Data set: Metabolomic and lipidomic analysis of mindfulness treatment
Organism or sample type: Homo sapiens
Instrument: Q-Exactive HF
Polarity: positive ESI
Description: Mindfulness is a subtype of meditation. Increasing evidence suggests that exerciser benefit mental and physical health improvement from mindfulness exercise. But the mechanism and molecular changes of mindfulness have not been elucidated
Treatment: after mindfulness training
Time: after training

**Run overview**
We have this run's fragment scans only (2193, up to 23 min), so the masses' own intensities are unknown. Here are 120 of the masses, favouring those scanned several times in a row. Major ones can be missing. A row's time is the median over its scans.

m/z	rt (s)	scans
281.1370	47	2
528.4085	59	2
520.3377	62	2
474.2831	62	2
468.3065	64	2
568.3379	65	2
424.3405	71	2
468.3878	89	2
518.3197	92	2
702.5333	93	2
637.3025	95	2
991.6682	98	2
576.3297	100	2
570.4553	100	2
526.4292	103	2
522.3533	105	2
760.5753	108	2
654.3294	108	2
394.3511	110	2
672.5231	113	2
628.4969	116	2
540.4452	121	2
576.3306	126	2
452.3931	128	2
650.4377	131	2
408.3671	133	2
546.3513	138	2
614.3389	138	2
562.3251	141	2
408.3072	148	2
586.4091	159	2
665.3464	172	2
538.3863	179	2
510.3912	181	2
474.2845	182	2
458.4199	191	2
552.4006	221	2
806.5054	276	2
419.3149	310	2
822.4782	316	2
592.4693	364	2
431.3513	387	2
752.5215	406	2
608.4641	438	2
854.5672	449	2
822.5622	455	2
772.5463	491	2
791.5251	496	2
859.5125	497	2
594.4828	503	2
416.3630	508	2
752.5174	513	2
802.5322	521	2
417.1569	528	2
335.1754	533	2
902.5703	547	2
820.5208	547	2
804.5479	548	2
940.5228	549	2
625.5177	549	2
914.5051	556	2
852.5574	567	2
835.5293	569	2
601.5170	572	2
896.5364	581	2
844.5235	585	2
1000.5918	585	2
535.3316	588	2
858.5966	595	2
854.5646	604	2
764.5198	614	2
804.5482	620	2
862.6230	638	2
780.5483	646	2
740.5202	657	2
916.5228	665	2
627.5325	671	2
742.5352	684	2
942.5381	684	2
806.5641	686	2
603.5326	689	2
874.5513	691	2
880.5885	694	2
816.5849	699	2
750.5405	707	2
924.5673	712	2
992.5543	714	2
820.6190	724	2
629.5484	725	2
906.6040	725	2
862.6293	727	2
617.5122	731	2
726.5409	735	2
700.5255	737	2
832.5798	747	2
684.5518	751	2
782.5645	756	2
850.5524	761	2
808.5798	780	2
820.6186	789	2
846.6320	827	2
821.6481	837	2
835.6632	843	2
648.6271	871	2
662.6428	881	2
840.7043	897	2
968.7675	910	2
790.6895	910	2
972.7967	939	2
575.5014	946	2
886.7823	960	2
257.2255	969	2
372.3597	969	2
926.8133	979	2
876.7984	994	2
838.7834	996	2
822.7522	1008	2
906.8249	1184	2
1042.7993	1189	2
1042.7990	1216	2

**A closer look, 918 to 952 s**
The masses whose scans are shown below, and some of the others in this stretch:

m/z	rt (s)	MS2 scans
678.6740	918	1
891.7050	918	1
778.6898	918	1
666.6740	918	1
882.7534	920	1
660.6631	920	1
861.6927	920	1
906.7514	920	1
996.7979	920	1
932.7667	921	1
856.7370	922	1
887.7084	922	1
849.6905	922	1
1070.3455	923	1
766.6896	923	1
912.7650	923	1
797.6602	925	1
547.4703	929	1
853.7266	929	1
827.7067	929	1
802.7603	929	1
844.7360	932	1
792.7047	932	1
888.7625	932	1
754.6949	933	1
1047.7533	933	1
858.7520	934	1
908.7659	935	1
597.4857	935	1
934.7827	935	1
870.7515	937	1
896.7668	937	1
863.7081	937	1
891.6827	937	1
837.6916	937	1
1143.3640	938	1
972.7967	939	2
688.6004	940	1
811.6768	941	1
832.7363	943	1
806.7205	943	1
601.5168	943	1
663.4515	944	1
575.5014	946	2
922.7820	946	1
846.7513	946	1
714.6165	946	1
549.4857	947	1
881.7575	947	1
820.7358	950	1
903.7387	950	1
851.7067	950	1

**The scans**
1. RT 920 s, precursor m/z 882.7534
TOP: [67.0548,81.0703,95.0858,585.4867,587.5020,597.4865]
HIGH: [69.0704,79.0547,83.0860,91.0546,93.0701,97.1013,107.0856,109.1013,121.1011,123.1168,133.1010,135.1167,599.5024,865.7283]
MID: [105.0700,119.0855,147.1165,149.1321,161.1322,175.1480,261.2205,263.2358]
Lipid: TG 53:6 (C56H96O6, [M+NH4]+).
Peak formulas, by exact mass: 865.7283 C56H97O6+ loss of NH3; 599.5024 C39H67O4+; 597.4865 C39H65O4+; 587.5020 C38H67O4+; 585.4867 C38H65O4+; 261.2205 C18H29O+; 175.1480 C13H19+; 161.1322 C12H17+; 149.1321 C11H17+; 147.1165 C11H15+; 135.1167 C10H15+; 133.1010 C10H13+; 123.1168 C9H15+; 121.1011 C9H13+; 119.0855 C9H11+; 109.1013 C8H13+; 107.0856 C8H11+; 105.0700 C8H9+; 97.1013 C7H13+; 95.0858 C7H11+; 93.0701 C7H9+; 91.0546 C7H7+; 83.0860 C6H11+; 81.0703 C6H9+; 79.0547 C6H7+; 69.0704 C5H9+; 67.0548 C5H7+

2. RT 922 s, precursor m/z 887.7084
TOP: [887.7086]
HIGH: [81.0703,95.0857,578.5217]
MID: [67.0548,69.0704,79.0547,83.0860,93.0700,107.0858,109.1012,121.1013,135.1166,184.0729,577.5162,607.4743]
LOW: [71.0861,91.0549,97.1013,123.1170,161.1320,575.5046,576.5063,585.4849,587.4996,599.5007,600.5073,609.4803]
Elutes with scan 1, and the two masses fit one molecule, C56H96O6, as [M+NH4]+ there and [M+Na]+ here. That would make the ion C56H96NaO6+.
Peak formulas, by exact mass: 887.7086 C56H96NaO6+ precursor; 607.4743 C40H63O4+; 599.5007 C37H68NaO4+; 587.4996 C36H68NaO4+; 585.4849 C36H66NaO4+; 577.5162 C35H70NaO4+; 575.5046 C37H67O4+; 161.1320 C12H17+; 135.1166 C10H15+; 123.1170 C9H15+; 121.1013 C9H13+; 109.1012 C8H13+; 107.0858 C8H11+; 97.1013 C7H13+; 95.0857 C7H11+; 93.0700 C7H9+; 91.0549 C7H7+; 83.0860 C6H11+; 81.0703 C6H9+; 79.0547 C6H7+; 71.0861 C5H11+; 69.0704 C5H9+; 67.0548 C5H7+

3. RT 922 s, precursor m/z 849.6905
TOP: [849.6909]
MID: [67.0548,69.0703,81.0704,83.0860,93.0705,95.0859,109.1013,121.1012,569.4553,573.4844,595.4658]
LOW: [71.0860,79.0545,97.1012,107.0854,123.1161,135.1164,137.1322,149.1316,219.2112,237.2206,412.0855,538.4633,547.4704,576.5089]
Best ion formula, uncertain: C53H94NaO6+.
Peak formulas, by exact mass: 849.6909 C53H94NaO6+ precursor; 573.4844 C35H66NaO4+; 237.2206 C16H29O+; 219.2112 C16H27+; 137.1322 C10H17+; 135.1164 C10H15+; 123.1161 C9H15+; 121.1012 C9H13+; 109.1013 C8H13+; 107.0854 C8H11+; 97.1012 C7H13+; 95.0859 C7H11+; 93.0705 C7H9+; 83.0860 C6H11+; 81.0704 C6H9+; 79.0545 C6H7+; 71.0860 C5H11+; 69.0703 C5H9+; 67.0548 C5H7+

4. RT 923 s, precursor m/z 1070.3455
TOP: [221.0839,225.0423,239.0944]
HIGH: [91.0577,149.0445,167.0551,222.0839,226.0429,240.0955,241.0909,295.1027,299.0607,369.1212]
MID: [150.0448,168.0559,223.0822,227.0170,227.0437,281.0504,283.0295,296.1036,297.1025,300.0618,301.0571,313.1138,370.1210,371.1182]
Likely siloxane background ion. (p = 0.95)

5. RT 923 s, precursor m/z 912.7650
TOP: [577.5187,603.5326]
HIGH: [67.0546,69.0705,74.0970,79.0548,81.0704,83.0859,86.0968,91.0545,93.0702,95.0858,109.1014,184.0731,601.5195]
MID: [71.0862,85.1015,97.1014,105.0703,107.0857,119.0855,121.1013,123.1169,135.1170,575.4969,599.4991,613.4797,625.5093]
Best ion formula, uncertain: C57H102NO7+.
Peak formulas, by exact mass: 603.5326 C39H71O4+; 601.5195 C39H69O4+; 577.5187 C37H69O4+; 135.1170 C10H15+; 123.1169 C9H15+; 121.1013 C9H13+; 119.0855 C9H11+; 109.1014 C8H13+; 107.0857 C8H11+; 105.0703 C8H9+; 97.1014 C7H13+; 95.0858 C7H11+; 93.0702 C7H9+; 91.0545 C7H7+; 85.1015 C6H13+; 83.0859 C6H11+; 81.0704 C6H9+; 79.0548 C6H7+; 71.0862 C5H11+; 69.0705 C5H9+; 67.0546 C5H7+

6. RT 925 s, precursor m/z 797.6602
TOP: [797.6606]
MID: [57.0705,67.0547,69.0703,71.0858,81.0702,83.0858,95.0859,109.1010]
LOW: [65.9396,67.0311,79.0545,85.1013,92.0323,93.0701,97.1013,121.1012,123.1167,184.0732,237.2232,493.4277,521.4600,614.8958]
Likely formula C49H90O6 ([M+Na]+, ion C49H90NaO6+). (p = 0.92). Likely class: Glycerolipids.
Peak formulas, by exact mass: 797.6606 C49H90NaO6+ precursor; 493.4277 C31H57O4+; 123.1167 C9H15+; 121.1012 C9H13+; 109.1010 C8H13+; 97.1013 C7H13+; 95.0859 C7H11+; 93.0701 C7H9+; 85.1013 C6H13+; 83.0858 C6H11+; 81.0702 C6H9+; 79.0545 C6H7+; 71.0858 C5H11+; 69.0703 C5H9+; 67.0547 C5H7+; 57.0705 C4H9+

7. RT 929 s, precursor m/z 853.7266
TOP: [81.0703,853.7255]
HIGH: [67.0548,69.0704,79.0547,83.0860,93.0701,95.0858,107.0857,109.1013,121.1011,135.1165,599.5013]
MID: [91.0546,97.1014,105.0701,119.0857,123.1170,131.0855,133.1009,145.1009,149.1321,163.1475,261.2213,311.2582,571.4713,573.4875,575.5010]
Likely formula C53H98O6 ([M+Na]+, ion C53H98NaO6+). (p = 0.71). Likely class: Glycerolipids.
Peak formulas, by exact mass: 853.7255 C53H98NaO6+ precursor; 575.5010 C35H68NaO4+; 311.2582 C19H35O3+; 261.2213 C18H29O+; 163.1475 C12H19+; 149.1321 C11H17+; 145.1009 C11H13+; 135.1165 C10H15+; 133.1009 C10H13+; 131.0855 C10H11+; 123.1170 C9H15+; 121.1011 C9H13+; 119.0857 C9H11+; 109.1013 C8H13+; 107.0857 C8H11+; 105.0701 C8H9+; 97.1014 C7H13+; 95.0858 C7H11+; 93.0701 C7H9+; 91.0546 C7H7+; 83.0860 C6H11+; 81.0703 C6H9+; 79.0547 C6H7+; 69.0704 C5H9+; 67.0548 C5H7+

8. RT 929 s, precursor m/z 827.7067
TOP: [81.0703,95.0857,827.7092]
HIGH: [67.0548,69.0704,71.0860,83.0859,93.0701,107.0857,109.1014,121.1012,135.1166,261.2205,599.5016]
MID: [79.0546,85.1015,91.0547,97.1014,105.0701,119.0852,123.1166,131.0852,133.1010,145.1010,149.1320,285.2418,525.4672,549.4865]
Best ion formula, uncertain: C53H95O6+.
Peak formulas, by exact mass: 827.7092 C53H95O6+ precursor; 599.5016 C39H67O4+; 549.4865 C35H65O4+; 525.4672 C36H61O2+; 285.2418 C17H33O3+; 261.2205 C18H29O+; 149.1320 C11H17+; 145.1010 C11H13+; 135.1166 C10H15+; 133.1010 C10H13+; 131.0852 C10H11+; 123.1166 C9H15+; 121.1012 C9H13+; 119.0852 C9H11+; 109.1014 C8H13+; 107.0857 C8H11+; 105.0701 C8H9+; 97.1014 C7H13+; 95.0857 C7H11+; 93.0701 C7H9+; 91.0547 C7H7+; 85.1015 C6H13+; 83.0859 C6H11+; 81.0703 C6H9+; 79.0546 C6H7+; 71.0860 C5H11+; 69.0704 C5H9+; 67.0548 C5H7+

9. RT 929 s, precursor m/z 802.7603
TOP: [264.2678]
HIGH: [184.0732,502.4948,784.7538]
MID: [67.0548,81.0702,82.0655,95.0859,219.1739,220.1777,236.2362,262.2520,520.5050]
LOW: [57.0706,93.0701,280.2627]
[M+H]+ of C52H99NO4; a weak lead is CCCCCCCCC=CCCCCCCCC(=O)OCC(NC(=O)CCCCCCCCCCCCCCC)C(O)C=CCCCCCCCCCCCCC or something close to it. (p = 0.51).
Candidates for C52H99NO4 [M+H]+, with the chance of each: CCCCCCCCC=CCCCCCCCC(=O)OCC(NC(=O)CCCCCCCCCCCCCCC)C(O)C=CCCCCCCCCCCCCC 23%; something else 77%
Peak formulas, by exact mass: 784.7538 C52H98NO3+ loss of H2O; 264.2678 C18H34N+; 219.1739 C15H23O+; 95.0859 C7H11+; 82.0655 C5H8N+; 81.0702 C6H9+; 67.0548 C5H7+

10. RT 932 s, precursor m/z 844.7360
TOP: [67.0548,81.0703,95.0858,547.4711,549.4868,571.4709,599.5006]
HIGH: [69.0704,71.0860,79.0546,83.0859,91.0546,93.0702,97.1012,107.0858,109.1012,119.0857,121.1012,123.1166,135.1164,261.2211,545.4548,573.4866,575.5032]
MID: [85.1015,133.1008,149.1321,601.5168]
triacylglycerol; TG 50:4; C53H94O6; [M+NH4]+.
Peak formulas, by exact mass: 575.5032 C37H67O4+; 573.4866 C37H65O4+; 571.4709 C37H63O4+; 549.4868 C35H65O4+; 547.4711 C35H63O4+; 545.4548 C35H61O4+; 261.2211 C18H29O+; 149.1321 C11H17+; 135.1164 C10H15+; 133.1008 C10H13+; 123.1166 C9H15+; 121.1012 C9H13+; 119.0857 C9H11+; 109.1012 C8H13+; 107.0858 C8H11+; 97.1012 C7H13+; 95.0858 C7H11+; 93.0702 C7H9+; 91.0546 C7H7+; 85.1015 C6H13+; 83.0859 C6H11+; 81.0703 C6H9+; 79.0546 C6H7+; 71.0860 C5H11+; 69.0704 C5H9+; 67.0548 C5H7+

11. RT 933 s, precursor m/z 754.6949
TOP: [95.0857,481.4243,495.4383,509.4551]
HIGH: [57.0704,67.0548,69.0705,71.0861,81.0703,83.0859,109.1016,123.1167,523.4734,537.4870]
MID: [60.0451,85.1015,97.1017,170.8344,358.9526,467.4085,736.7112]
Low-mass fragments fit 123.1167 C9H15+, 109.1016 C8H13+, 97.1017 C7H13+, 95.0857 C7H11+, 85.1015 C6H13+, 83.0859 C6H11+, 81.0703 C6H9+, 71.0861 C5H11+, 69.0705 C5H9+, 67.0548 C5H7+, 57.0704 C4H9+.

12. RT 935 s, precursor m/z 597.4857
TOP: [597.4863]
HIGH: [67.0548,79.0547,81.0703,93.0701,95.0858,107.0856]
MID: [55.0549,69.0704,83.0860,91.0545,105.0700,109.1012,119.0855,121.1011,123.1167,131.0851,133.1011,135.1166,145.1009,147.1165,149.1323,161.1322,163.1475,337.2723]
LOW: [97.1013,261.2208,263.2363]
Best ion formula, uncertain: C39H65O4+.
Peak formulas, by exact mass: 597.4863 C39H65O4+ precursor; 263.2363 C18H31O+; 261.2208 C18H29O+; 163.1475 C12H19+; 161.1322 C12H17+; 149.1323 C11H17+; 147.1165 C11H15+; 145.1009 C11H13+; 135.1166 C10H15+; 133.1011 C10H13+; 131.0851 C10H11+; 123.1167 C9H15+; 121.1011 C9H13+; 119.0855 C9H11+; 109.1012 C8H13+; 107.0856 C8H11+; 105.0700 C8H9+; 97.1013 C7H13+; 95.0858 C7H11+; 93.0701 C7H9+; 91.0545 C7H7+; 83.0860 C6H11+; 81.0703 C6H9+; 79.0547 C6H7+; 69.0704 C5H9+; 67.0548 C5H7+; 55.0549 C4H7+

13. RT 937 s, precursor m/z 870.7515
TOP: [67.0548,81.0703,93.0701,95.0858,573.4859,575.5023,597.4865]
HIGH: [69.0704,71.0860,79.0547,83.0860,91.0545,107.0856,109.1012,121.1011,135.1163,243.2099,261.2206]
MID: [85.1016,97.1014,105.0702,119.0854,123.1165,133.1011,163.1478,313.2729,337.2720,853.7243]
triacylglycerol; TG 52:5; C55H96O6; [M+NH4]+. Sum composition; the individual chains are not resolved.
Peak formulas, by exact mass: 597.4865 C39H65O4+; 575.5023 C37H67O4+; 573.4859 C37H65O4+; 313.2729 C19H37O3+; 261.2206 C18H29O+; 243.2099 C18H27+; 163.1478 C12H19+; 135.1163 C10H15+; 133.1011 C10H13+; 123.1165 C9H15+; 121.1011 C9H13+; 119.0854 C9H11+; 109.1012 C8H13+; 107.0856 C8H11+; 105.0702 C8H9+; 97.1014 C7H13+; 95.0858 C7H11+; 93.0701 C7H9+; 91.0545 C7H7+; 85.1016 C6H13+; 83.0860 C6H11+; 81.0703 C6H9+; 79.0547 C6H7+; 71.0860 C5H11+; 69.0704 C5H9+; 67.0548 C5H7+

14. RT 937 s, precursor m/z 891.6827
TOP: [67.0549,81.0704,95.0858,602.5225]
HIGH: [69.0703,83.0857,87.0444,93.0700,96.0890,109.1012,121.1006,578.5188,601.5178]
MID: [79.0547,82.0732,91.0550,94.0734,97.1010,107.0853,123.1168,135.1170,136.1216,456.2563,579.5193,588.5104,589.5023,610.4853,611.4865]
Elutes with scan 13, and the two masses fit one molecule, C55H96O6, as [M+NH4]+ there and [M+K]+ here. That would make the ion C55H96KO6+.
Peak formulas, by exact mass: 601.5178 C39H69O4+; 588.5104 C38H68O4+•; 578.5188 C39H71K+•; 135.1170 C10H15+; 123.1168 C9H15+; 121.1006 C9H13+; 109.1012 C8H13+; 107.0853 C8H11+; 97.1010 C7H13+; 95.0858 C7H11+; 93.0700 C7H9+; 91.0550 C7H7+; 87.0444 C4H7O2+; 83.0857 C6H11+; 81.0704 C6H9+; 79.0547 C6H7+; 69.0703 C5H9+; 67.0549 C5H7+

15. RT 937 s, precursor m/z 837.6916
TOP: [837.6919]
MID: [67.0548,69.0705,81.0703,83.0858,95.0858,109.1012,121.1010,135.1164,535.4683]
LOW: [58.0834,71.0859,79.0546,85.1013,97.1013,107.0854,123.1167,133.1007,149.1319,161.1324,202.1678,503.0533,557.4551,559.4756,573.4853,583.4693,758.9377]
Best ion formula, uncertain: C52H94NaO6+.
Peak formulas, by exact mass: 837.6919 C52H94NaO6+ precursor; 583.4693 C36H64NaO4+; 573.4853 C35H66NaO4+; 535.4683 C32H64NaO4+; 161.1324 C12H17+; 149.1319 C11H17+; 135.1164 C10H15+; 133.1007 C10H13+; 123.1167 C9H15+; 121.1010 C9H13+; 109.1012 C8H13+; 107.0854 C8H11+; 97.1013 C7H13+; 95.0858 C7H11+; 85.1013 C6H13+; 83.0858 C6H11+; 81.0703 C6H9+; 79.0546 C6H7+; 71.0859 C5H11+; 69.0705 C5H9+; 67.0548 C5H7+

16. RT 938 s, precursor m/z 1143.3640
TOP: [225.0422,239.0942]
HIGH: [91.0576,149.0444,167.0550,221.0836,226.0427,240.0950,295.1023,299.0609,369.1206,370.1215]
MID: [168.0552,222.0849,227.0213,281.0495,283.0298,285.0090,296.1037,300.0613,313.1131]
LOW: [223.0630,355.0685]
Likely siloxane background ion. (p = 0.95)

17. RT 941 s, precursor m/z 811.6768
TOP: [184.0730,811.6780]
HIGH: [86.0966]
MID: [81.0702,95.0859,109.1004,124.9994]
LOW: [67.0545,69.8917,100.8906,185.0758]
Low-mass fragments fit 95.0859 C7H11+, 86.0966 C5H12N+.

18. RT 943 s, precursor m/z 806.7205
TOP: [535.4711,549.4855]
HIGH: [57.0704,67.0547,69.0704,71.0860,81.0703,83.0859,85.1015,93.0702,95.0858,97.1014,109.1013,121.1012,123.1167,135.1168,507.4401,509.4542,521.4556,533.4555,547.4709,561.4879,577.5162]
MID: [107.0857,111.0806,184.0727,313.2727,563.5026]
Level 3: TG 47:2 | C50H92O6 | [M+NH4]+. Only the total of carbons and double bonds is known.
Peak formulas, by exact mass: 563.5026 C36H67O4+; 561.4879 C36H65O4+; 547.4709 C35H63O4+; 535.4711 C34H63O4+; 533.4555 C34H61O4+; 521.4556 C33H61O4+; 507.4401 C32H59O4+; 313.2727 C19H37O3+; 135.1168 C10H15+; 123.1167 C9H15+; 121.1012 C9H13+; 111.0806 C7H11O+; 109.1013 C8H13+; 107.0857 C8H11+; 97.1014 C7H13+; 95.0858 C7H11+; 93.0702 C7H9+; 85.1015 C6H13+; 83.0859 C6H11+; 81.0703 C6H9+; 71.0860 C5H11+; 69.0704 C5H9+; 67.0547 C5H7+; 57.0704 C4H9+

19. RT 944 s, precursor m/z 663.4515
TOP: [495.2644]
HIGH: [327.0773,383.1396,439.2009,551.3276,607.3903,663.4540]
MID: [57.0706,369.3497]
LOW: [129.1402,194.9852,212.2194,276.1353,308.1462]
Neutral losses: C4H8 to 607.3903. Low-mass fragments fit 57.0706 C4H9+.

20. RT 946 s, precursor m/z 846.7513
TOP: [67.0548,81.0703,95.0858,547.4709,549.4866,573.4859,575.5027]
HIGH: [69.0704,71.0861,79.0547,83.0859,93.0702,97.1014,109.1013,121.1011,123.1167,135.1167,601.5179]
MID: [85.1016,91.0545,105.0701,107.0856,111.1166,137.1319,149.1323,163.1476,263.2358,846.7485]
[M+NH4]+ of TG 50:3, C53H96O6 (rule-based lipid annotation).
Peak formulas, by exact mass: 846.7485 C53H100NO6+ precursor; 601.5179 C39H69O4+; 575.5027 C37H67O4+; 573.4859 C37H65O4+; 549.4866 C35H65O4+; 547.4709 C35H63O4+; 163.1476 C12H19+; 149.1323 C11H17+; 137.1319 C10H17+; 135.1167 C10H15+; 123.1167 C9H15+; 121.1011 C9H13+; 111.1166 C8H15+; 109.1013 C8H13+; 107.0856 C8H11+; 105.0701 C8H9+; 97.1014 C7H13+; 95.0858 C7H11+; 93.0702 C7H9+; 91.0545 C7H7+; 85.1016 C6H13+; 83.0859 C6H11+; 81.0703 C6H9+; 79.0547 C6H7+; 71.0861 C5H11+; 69.0704 C5H9+; 67.0548 C5H7+

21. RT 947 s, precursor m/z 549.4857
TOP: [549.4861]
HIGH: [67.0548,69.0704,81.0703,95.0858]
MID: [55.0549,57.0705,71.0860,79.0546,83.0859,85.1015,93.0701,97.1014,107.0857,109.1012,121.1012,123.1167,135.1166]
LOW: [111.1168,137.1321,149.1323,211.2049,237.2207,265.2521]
Ion formula C35H65O4+; adduct and structure open. (p = 1.00). Likely class: Glycerolipids.
Peak formulas, by exact mass: 549.4861 C35H65O4+ precursor; 265.2521 C18H33O+; 237.2207 C16H29O+; 211.2049 C14H27O+; 149.1323 C11H17+; 137.1321 C10H17+; 135.1166 C10H15+; 123.1167 C9H15+; 121.1012 C9H13+; 111.1168 C8H15+; 109.1012 C8H13+; 107.0857 C8H11+; 97.1014 C7H13+; 95.0858 C7H11+; 93.0701 C7H9+; 85.1015 C6H13+; 83.0859 C6H11+; 81.0703 C6H9+; 79.0546 C6H7+; 71.0860 C5H11+; 69.0704 C5H9+; 67.0548 C5H7+; 57.0705 C4H9+; 55.0549 C4H7+

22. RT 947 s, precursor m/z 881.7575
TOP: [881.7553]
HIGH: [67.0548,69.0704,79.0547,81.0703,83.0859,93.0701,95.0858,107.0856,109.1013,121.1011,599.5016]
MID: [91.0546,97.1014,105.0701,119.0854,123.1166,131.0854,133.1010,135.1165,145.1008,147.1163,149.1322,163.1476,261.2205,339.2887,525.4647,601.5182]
Best ion formula, uncertain: C57H101O6+.
Peak formulas, by exact mass: 881.7553 C57H101O6+ precursor; 601.5182 C39H69O4+; 599.5016 C39H67O4+; 339.2887 C21H39O3+; 261.2205 C18H29O+; 163.1476 C12H19+; 149.1322 C11H17+; 147.1163 C11H15+; 145.1008 C11H13+; 135.1165 C10H15+; 133.1010 C10H13+; 131.0854 C10H11+; 123.1166 C9H15+; 121.1011 C9H13+; 119.0854 C9H11+; 109.1013 C8H13+; 107.0856 C8H11+; 105.0701 C8H9+; 97.1014 C7H13+; 95.0858 C7H11+; 93.0701 C7H9+; 91.0546 C7H7+; 83.0859 C6H11+; 81.0703 C6H9+; 79.0547 C6H7+; 69.0704 C5H9+; 67.0548 C5H7+

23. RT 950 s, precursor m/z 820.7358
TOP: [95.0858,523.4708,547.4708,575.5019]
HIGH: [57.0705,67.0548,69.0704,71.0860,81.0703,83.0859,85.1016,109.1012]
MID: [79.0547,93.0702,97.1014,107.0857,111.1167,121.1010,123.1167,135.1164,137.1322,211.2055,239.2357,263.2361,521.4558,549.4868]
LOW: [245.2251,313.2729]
[M+NH4]+ of TG 48:2, C51H94O6 (rule-based lipid annotation).
Peak formulas, by exact mass: 575.5019 C37H67O4+; 549.4868 C35H65O4+; 547.4708 C35H63O4+; 523.4708 C33H63O4+; 521.4558 C33H61O4+; 263.2361 C18H31O+; 211.2055 C14H27O+; 137.1322 C10H17+; 135.1164 C10H15+; 123.1167 C9H15+; 121.1010 C9H13+; 111.1167 C8H15+; 109.1012 C8H13+; 107.0857 C8H11+; 97.1014 C7H13+; 95.0858 C7H11+; 93.0702 C7H9+; 85.1016 C6H13+; 83.0859 C6H11+; 81.0703 C6H9+; 79.0547 C6H7+; 71.0860 C5H11+; 69.0704 C5H9+; 67.0548 C5H7+; 57.0705 C4H9+

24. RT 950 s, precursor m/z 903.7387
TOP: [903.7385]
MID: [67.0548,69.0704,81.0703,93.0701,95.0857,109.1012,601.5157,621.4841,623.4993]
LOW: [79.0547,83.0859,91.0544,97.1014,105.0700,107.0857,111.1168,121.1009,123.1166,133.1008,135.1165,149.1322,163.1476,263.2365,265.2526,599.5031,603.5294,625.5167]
Likely formula C57H100O6 ([M+Na]+, ion C57H100NaO6+). (p = 0.91). Likely class: Glycerolipids.
Peak formulas, by exact mass: 903.7385 C57H100NaO6+ precursor; 625.5167 C39H70NaO4+; 623.4993 C39H68NaO4+; 621.4841 C39H66NaO4+; 601.5157 C37H70NaO4+; 265.2526 C18H33O+; 263.2365 C18H31O+; 163.1476 C12H19+; 149.1322 C11H17+; 135.1165 C10H15+; 133.1008 C10H13+; 123.1166 C9H15+; 121.1009 C9H13+; 111.1168 C8H15+; 109.1012 C8H13+; 107.0857 C8H11+; 105.0700 C8H9+; 97.1014 C7H13+; 95.0857 C7H11+; 93.0701 C7H9+; 91.0544 C7H7+; 83.0859 C6H11+; 81.0703 C6H9+; 79.0547 C6H7+; 69.0704 C5H9+; 67.0548 C5H7+

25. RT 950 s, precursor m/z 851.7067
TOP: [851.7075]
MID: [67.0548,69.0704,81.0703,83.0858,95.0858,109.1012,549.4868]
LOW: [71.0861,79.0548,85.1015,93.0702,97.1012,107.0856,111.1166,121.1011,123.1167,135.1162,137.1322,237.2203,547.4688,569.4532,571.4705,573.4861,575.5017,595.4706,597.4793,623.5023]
Elutes with scan 20, and the two masses fit one molecule, C53H96O6, as [M+NH4]+ there and [M+Na]+ here. That would make the ion C53H96NaO6+.
Peak formulas, by exact mass: 851.7075 C53H96NaO6+ precursor; 623.5023 C39H68NaO4+; 595.4706 C37H64NaO4+; 569.4532 C35H62NaO4+; 547.4688 C33H64NaO4+; 137.1322 C10H17+; 135.1162 C10H15+; 123.1167 C9H15+; 121.1011 C9H13+; 111.1166 C8H15+; 109.1012 C8H13+; 107.0856 C8H11+; 97.1012 C7H13+; 95.0858 C7H11+; 93.0702 C7H9+; 85.1015 C6H13+; 83.0858 C6H11+; 81.0703 C6H9+; 79.0548 C6H7+; 71.0861 C5H11+; 69.0704 C5H9+; 67.0548 C5H7+

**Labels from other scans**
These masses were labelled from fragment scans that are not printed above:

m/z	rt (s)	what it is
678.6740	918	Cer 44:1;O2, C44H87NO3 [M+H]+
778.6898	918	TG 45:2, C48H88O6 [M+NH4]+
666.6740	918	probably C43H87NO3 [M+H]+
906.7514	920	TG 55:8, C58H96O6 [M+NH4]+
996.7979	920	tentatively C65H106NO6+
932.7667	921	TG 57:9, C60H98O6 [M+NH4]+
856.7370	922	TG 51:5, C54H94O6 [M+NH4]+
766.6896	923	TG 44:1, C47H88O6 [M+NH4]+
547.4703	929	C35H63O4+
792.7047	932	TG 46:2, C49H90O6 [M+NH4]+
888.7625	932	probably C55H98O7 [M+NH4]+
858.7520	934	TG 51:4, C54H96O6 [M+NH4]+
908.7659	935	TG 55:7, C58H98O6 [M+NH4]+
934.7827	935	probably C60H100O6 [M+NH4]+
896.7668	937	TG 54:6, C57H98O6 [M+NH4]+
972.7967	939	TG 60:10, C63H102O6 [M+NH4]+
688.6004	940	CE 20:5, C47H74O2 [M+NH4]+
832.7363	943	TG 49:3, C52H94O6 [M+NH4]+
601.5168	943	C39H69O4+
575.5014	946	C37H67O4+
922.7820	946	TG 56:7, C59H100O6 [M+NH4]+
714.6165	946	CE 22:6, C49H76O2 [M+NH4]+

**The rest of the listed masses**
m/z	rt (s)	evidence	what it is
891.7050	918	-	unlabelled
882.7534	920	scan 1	TG 53:6, C56H96O6 [M+NH4]+
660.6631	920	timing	probably [M+H-H2O]+ of the molecule that gives 678.6740 (Cer 44:1;O2)
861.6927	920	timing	probably [M+Na]+ of the molecule that gives 856.7370 (TG 51:5)
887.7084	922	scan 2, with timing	probably [M+Na]+ of the molecule that gives 882.7534 (TG 53:6)
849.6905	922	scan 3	tentatively C53H94NaO6+
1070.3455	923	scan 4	probably a siloxane background ion
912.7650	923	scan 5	tentatively C57H102NO7+
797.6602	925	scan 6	probably C49H90O6 [M+Na]+
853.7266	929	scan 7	probably C53H98O6 [M+Na]+
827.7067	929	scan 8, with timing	probably [M+H]+ of the molecule that gives 844.7360 (TG 50:4)
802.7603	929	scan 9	tentatively CCCCCCCCC=CCCCCCCCC(=O)OCC(NC(=O)CCCCCCCCCCCCCCC)C(O)C=CCCCCCCCCCCCCC or an isomer, C52H99NO4 [M+H]+
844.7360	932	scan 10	TG 50:4, C53H94O6 [M+NH4]+
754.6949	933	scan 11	unlabelled
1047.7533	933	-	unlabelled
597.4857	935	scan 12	tentatively C39H65O4+
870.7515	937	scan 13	TG 52:5, C55H96O6 [M+NH4]+
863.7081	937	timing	probably [M+Na]+ of the molecule that gives 858.7520 (TG 51:4)
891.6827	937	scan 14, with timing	probably [M+K]+ of the molecule that gives 870.7515 (TG 52:5)
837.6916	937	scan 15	tentatively C52H94NaO6+
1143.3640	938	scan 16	probably a siloxane background ion
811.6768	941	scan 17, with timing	probably [M+Na]+ of the molecule that gives 806.7205 (TG 47:2)
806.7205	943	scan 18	TG 47:2, C50H92O6 [M+NH4]+
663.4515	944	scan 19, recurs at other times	unlabelled (perhaps background, or a peak's tail)
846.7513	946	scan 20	TG 50:3, C53H96O6 [M+NH4]+
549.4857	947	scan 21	C35H65O4+
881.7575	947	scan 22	tentatively C57H101O6+
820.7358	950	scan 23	TG 48:2, C51H94O6 [M+NH4]+
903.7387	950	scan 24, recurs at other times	probably C57H100O6 [M+Na]+ (perhaps background, or a peak's tail)
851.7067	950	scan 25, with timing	probably [M+Na]+ of the molecule that gives 846.7513 (TG 50:3)

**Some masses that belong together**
- At 918 s, 2 masses probably come from one molecule, Cer 44:1;O2 (C44H87NO3): 678.6740 [M+H]+ and 660.6631 [M+H-H2O]+.
- At 920 s, 2 masses probably come from one molecule, TG 53:6 (C56H96O6): 882.7534 [M+NH4]+ and 887.7084 [M+Na]+.
- At 922 s, 2 masses probably come from one molecule, TG 51:5 (C54H94O6): 856.7370 [M+NH4]+ and 861.6927 [M+Na]+.
- At 932 s, 2 masses probably come from one molecule, TG 50:4 (C53H94O6): 844.7360 [M+NH4]+ and 827.7067 [M+H]+.
- At 934 s, 2 masses probably come from one molecule, TG 51:4 (C54H96O6): 858.7520 [M+NH4]+ and 863.7081 [M+Na]+.
- At 937 s, 2 masses probably come from one molecule, TG 52:5 (C55H96O6): 870.7515 [M+NH4]+ and 891.6827 [M+K]+.
- At 943 s, 2 masses probably come from one molecule, TG 47:2 (C50H92O6): 806.7205 [M+NH4]+ and 811.6768 [M+Na]+.
- At 946 s, 2 masses probably come from one molecule, TG 50:3 (C53H96O6): 846.7513 [M+NH4]+ and 851.7067 [M+Na]+.